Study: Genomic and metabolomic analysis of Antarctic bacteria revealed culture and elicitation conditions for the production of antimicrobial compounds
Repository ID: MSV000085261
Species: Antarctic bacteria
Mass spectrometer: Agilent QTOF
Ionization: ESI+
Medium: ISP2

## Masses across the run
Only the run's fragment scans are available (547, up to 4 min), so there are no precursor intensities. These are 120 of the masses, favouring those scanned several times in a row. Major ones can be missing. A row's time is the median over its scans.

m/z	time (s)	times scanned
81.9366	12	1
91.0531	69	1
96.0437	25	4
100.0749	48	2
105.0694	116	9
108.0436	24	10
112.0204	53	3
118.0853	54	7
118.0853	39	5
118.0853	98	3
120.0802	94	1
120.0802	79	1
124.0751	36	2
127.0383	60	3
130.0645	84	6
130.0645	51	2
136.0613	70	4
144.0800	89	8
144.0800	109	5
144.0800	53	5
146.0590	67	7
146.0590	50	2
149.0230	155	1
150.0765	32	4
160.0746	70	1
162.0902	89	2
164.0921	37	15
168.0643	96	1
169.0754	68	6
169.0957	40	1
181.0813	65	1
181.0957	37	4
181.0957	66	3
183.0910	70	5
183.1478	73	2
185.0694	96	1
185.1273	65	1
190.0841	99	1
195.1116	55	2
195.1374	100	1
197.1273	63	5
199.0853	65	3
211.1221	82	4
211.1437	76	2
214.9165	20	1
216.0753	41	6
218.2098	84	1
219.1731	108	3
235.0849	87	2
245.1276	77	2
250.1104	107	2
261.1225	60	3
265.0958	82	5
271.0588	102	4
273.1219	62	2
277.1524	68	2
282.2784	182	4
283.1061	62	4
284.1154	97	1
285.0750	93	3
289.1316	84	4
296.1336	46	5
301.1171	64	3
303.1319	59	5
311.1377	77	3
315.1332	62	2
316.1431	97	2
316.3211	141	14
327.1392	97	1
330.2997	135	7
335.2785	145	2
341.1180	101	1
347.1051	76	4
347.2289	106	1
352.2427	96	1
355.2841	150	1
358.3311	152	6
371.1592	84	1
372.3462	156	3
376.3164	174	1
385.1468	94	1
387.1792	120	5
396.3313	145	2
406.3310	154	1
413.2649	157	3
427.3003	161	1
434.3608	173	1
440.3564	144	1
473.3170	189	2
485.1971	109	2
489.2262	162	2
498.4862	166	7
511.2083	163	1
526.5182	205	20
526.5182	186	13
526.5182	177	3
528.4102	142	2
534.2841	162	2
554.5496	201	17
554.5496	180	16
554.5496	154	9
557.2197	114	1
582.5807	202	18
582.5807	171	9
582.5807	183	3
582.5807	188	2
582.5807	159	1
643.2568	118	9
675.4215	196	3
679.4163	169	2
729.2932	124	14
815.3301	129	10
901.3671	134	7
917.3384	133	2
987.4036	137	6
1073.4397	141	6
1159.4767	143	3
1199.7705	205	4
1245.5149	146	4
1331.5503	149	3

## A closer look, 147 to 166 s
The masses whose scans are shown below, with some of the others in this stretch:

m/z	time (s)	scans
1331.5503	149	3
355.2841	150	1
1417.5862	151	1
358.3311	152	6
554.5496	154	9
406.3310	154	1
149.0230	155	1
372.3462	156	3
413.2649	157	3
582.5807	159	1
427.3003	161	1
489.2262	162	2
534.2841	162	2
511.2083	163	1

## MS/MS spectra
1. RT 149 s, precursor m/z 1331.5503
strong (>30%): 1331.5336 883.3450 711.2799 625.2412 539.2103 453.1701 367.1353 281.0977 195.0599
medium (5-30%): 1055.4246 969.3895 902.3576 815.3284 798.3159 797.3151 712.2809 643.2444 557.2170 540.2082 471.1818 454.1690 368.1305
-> Ion C60H92NaO31+, likely [M+Na]+ of C60H92O31; structure open.

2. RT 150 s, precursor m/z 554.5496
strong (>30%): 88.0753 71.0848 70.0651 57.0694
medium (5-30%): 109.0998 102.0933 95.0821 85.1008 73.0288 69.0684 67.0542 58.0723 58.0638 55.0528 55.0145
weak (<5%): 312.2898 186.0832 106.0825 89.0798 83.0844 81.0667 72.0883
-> Tentative composition C35H72NO3+.
Peaks: 55.0528 = C4H7+; 57.0694 = C4H9+; 67.0542 = C5H7+; 69.0684 = C5H9+; 71.0848 = C5H11+; 73.0288 = C3H5O2+; 83.0844 = C6H11+; 85.1008 = C6H13+; 109.0998 = C8H13+

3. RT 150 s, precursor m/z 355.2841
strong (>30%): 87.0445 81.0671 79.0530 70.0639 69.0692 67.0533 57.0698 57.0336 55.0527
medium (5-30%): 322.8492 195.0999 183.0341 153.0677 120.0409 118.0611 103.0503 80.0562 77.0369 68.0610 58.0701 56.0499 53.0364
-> Small ions: 87.0445 C4H7O2+, 70.0639 C4H8N+, 69.0692 C5H9+, 57.0698 C4H9+, 57.0336 C3H5O+, 56.0499 C3H6N+, 55.0527 C4H7+. Often a marker: 70.0639 (proline immonium); isomers are possible.

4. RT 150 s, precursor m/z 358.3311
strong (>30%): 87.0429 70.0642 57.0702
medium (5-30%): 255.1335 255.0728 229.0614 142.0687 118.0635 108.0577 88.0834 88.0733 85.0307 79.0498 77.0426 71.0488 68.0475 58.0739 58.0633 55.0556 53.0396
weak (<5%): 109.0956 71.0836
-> Tentative composition C21H44NO3+. A better scan would help confirm this.
Peaks: 53.0396 = C4H5+; 55.0556 = C4H7+; 57.0702 = C4H9+; 70.0642 = C4H8N+; 71.0488 = C4H7O+; 87.0429 = C4H7O2+

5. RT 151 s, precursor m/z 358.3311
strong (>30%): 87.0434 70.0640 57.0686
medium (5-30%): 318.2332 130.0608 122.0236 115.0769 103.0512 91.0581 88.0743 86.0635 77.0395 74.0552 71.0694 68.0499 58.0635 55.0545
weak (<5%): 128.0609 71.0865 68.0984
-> Ion C21H44NO3+, likely [M+H]+ of C21H43NO3; structure open.
Peaks: 55.0545 = C4H7+; 57.0686 = C4H9+; 58.0635 = C3H8N+; 68.0499 = C4H6N+; 70.0640 = C4H8N+; 77.0395 = C6H5+; 87.0434 = C4H7O2+; 88.0743 = C4H10NO+

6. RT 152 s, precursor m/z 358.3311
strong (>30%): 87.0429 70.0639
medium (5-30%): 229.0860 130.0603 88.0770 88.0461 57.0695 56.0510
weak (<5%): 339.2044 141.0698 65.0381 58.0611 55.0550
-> Ion C21H44NO3+, likely [M+H]+ of C21H43NO3; structure open.
Peaks: 57.0695 = C4H9+; 70.0639 = C4H8N+; 87.0429 = C4H7O2+; 88.0770 = C4H10NO+

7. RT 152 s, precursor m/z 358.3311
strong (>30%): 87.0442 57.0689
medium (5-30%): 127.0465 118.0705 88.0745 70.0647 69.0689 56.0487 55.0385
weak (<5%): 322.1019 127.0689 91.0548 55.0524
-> Ion C21H44NO3+, likely [M+H]+ of C21H43NO3; structure open.
Peaks: 56.0487 = C3H6N+; 57.0689 = C4H9+; 69.0689 = C5H9+; 70.0647 = C4H8N+; 87.0442 = C4H7O2+; 88.0745 = C4H10NO+

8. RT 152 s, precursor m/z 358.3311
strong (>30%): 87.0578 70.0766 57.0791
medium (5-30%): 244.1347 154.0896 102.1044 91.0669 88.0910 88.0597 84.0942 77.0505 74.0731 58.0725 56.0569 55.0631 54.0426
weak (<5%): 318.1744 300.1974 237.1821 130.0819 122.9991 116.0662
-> The ion is C21H44NO3+. A better scan would help confirm this. Much of the strong signal is not assigned to this ion.

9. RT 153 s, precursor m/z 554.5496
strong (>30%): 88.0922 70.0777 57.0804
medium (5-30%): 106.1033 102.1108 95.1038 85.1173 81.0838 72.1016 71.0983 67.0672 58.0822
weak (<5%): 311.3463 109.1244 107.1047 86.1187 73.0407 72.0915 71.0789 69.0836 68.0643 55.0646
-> Tentative composition C35H72NO3+. A better scan would help confirm this. Much of the strong signal is not assigned to this ion.

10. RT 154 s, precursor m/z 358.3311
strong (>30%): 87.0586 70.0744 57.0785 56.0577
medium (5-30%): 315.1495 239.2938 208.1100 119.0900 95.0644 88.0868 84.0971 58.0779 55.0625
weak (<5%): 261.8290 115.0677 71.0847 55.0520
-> Tentative composition C21H44NO3+. A better scan would help confirm this. Much of the strong signal is not assigned to this ion.

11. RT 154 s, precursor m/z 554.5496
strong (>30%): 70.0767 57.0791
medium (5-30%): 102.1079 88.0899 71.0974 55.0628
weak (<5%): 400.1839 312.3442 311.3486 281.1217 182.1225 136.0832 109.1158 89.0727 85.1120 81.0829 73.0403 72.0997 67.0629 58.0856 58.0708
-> Tentative composition C35H72NO3+. A better scan would help confirm this. Much of the strong signal is not assigned to this ion.

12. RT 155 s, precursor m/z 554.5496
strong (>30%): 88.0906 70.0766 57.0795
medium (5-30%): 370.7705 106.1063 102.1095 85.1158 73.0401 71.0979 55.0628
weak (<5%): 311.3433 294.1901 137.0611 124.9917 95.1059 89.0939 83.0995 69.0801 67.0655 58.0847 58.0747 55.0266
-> Tentative composition C35H72NO3+. A better scan would help confirm this. Much of the strong signal is not assigned to this ion.

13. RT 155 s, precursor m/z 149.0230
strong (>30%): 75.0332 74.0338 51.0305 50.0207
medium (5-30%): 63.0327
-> Tentative composition C8H5O3+. A better scan would help confirm this. Much of the strong signal is not assigned to this ion.

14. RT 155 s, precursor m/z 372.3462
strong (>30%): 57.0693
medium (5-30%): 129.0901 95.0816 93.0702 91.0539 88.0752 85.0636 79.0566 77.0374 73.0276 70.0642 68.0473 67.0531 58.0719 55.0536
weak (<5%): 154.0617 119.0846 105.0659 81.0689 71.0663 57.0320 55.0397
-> Tentative composition C22H46NO3+.
Peaks: 55.0536 = C4H7+; 57.0693 = C4H9+; 67.0531 = C5H7+; 70.0642 = C4H8N+; 73.0276 = C3H5O2+; 77.0374 = C6H5+; 81.0689 = C6H9+; 85.0636 = C5H9O+; 88.0752 = C4H10NO+; 91.0539 = C7H7+; 93.0702 = C7H9+; 129.0901 = C7H13O2+

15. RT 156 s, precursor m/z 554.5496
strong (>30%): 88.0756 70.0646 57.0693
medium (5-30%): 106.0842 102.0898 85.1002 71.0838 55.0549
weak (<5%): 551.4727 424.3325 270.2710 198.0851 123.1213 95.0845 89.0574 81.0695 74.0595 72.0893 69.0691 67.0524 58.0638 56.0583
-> Tentative composition C35H72NO3+.
Peaks: 55.0549 = C4H7+; 57.0693 = C4H9+; 67.0524 = C5H7+; 69.0691 = C5H9+; 71.0838 = C5H11+; 81.0695 = C6H9+; 85.1002 = C6H13+

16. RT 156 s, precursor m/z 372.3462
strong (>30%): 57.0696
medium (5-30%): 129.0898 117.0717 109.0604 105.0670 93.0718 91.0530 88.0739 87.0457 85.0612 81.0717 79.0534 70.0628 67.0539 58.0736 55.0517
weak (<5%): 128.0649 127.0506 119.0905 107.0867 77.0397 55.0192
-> The ion is C22H46NO3+. Likely class: Fatty Acyls. A better scan would help confirm this.
Peaks: 57.0696 = C4H9+; 67.0539 = C5H7+; 79.0534 = C6H7+; 88.0739 = C4H10NO+; 91.0530 = C7H7+; 129.0898 = C7H13O2+

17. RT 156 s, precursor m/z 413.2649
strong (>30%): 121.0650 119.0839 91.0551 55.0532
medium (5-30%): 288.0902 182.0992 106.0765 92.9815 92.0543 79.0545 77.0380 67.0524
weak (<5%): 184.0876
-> Small ions: 79.0545 C6H7+, 55.0532 C4H7+. Candidate ion formulas, none certain: C19H42O7P+ 0.21.

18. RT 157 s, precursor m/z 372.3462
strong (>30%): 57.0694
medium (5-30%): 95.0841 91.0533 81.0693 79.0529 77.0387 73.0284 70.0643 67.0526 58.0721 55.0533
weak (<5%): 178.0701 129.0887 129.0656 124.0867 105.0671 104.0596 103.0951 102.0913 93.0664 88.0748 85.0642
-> The ion is C22H46NO3+. Likely class: Fatty Acyls. A better scan would help confirm this.
Peaks: 55.0533 = C4H7+; 57.0694 = C4H9+; 67.0526 = C5H7+; 70.0643 = C4H8N+; 73.0284 = C3H5O2+; 77.0387 = C6H5+; 79.0529 = C6H7+; 81.0693 = C6H9+; 91.0533 = C7H7+; 95.0841 = C7H11+; 102.0913 = C5H12NO+

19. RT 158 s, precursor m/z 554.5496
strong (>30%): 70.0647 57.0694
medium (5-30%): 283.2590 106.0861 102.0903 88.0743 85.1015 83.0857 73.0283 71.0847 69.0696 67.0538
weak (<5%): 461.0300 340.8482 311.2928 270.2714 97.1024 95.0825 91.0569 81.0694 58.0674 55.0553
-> Tentative composition C35H72NO3+.
Peaks: 57.0694 = C4H9+; 67.0538 = C5H7+; 69.0696 = C5H9+; 71.0847 = C5H11+; 73.0283 = C3H5O2+; 83.0857 = C6H11+; 85.1015 = C6H13+

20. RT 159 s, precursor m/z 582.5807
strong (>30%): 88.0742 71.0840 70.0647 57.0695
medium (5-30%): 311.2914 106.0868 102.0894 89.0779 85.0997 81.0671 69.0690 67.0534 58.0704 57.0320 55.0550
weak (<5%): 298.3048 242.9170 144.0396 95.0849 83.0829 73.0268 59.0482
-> Candidate ion formulas, none certain: C37H76NO3+ 0.78. If right, neutral C37H75NO3, [M+H]+. If C37H76NO3+: fragment formulas: 311.2914 C20H39O2+, 106.0868 C4H12NO2+, 102.0894 C5H12NO+, 95.0849 C7H11+, 88.0742 C4H10NO+, 85.0997 C6H13+, 71.0840 C5H11+, 70.0647 C4H8N+, 69.0690 C5H9+, 67.0534 C5H7+, 59.0482 C3H7O+, 57.0695 C4H9+, 57.0320 C3H5O+, 55.0550 C4H7+.

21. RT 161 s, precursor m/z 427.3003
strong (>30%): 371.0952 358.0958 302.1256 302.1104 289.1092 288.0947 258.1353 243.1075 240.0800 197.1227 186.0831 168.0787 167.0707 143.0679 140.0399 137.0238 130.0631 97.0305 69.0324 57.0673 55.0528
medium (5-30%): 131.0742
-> Small ions: 55.0528 C4H7+.

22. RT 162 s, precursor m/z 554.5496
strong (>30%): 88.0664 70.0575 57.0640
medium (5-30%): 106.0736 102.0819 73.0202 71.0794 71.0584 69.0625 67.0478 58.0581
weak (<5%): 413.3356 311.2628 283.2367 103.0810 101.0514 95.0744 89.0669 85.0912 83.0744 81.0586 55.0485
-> Tentative composition C35H72NO3+. A better scan would help confirm this. Much of the strong signal is not assigned to this ion.

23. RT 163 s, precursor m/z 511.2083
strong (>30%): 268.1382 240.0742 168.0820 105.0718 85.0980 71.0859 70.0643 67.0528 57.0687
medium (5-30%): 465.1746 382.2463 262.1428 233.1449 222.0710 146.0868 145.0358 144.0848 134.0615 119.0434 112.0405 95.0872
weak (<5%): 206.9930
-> Small ions: 112.0405 C5H6NO2+, 71.0859 C5H11+, 70.0643 C4H8N+, 57.0687 C4H9+. Often a marker: 70.0643 (proline immonium); isomers are possible.

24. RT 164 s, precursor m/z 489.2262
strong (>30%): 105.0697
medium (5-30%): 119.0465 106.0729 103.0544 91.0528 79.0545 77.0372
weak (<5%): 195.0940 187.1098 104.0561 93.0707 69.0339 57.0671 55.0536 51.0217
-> Small ions: 105.0697 C8H9+, 103.0544 C8H7+, 79.0545 C6H7+.

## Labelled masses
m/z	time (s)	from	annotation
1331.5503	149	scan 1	probably C60H92O31 [M+Na]+
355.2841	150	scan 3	unknown
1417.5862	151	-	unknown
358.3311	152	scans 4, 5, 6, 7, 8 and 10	probably C21H43NO3 [M+H]+
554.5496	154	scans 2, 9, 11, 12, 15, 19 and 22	tentatively C35H72NO3+
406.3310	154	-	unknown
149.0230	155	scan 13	tentatively C8H5O3+ (the spectrum may be mixed)
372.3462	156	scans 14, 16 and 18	tentatively C22H46NO3+
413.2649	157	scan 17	unknown
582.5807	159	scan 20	unknown
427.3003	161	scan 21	unknown
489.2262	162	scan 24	unknown
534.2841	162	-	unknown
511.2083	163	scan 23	unknown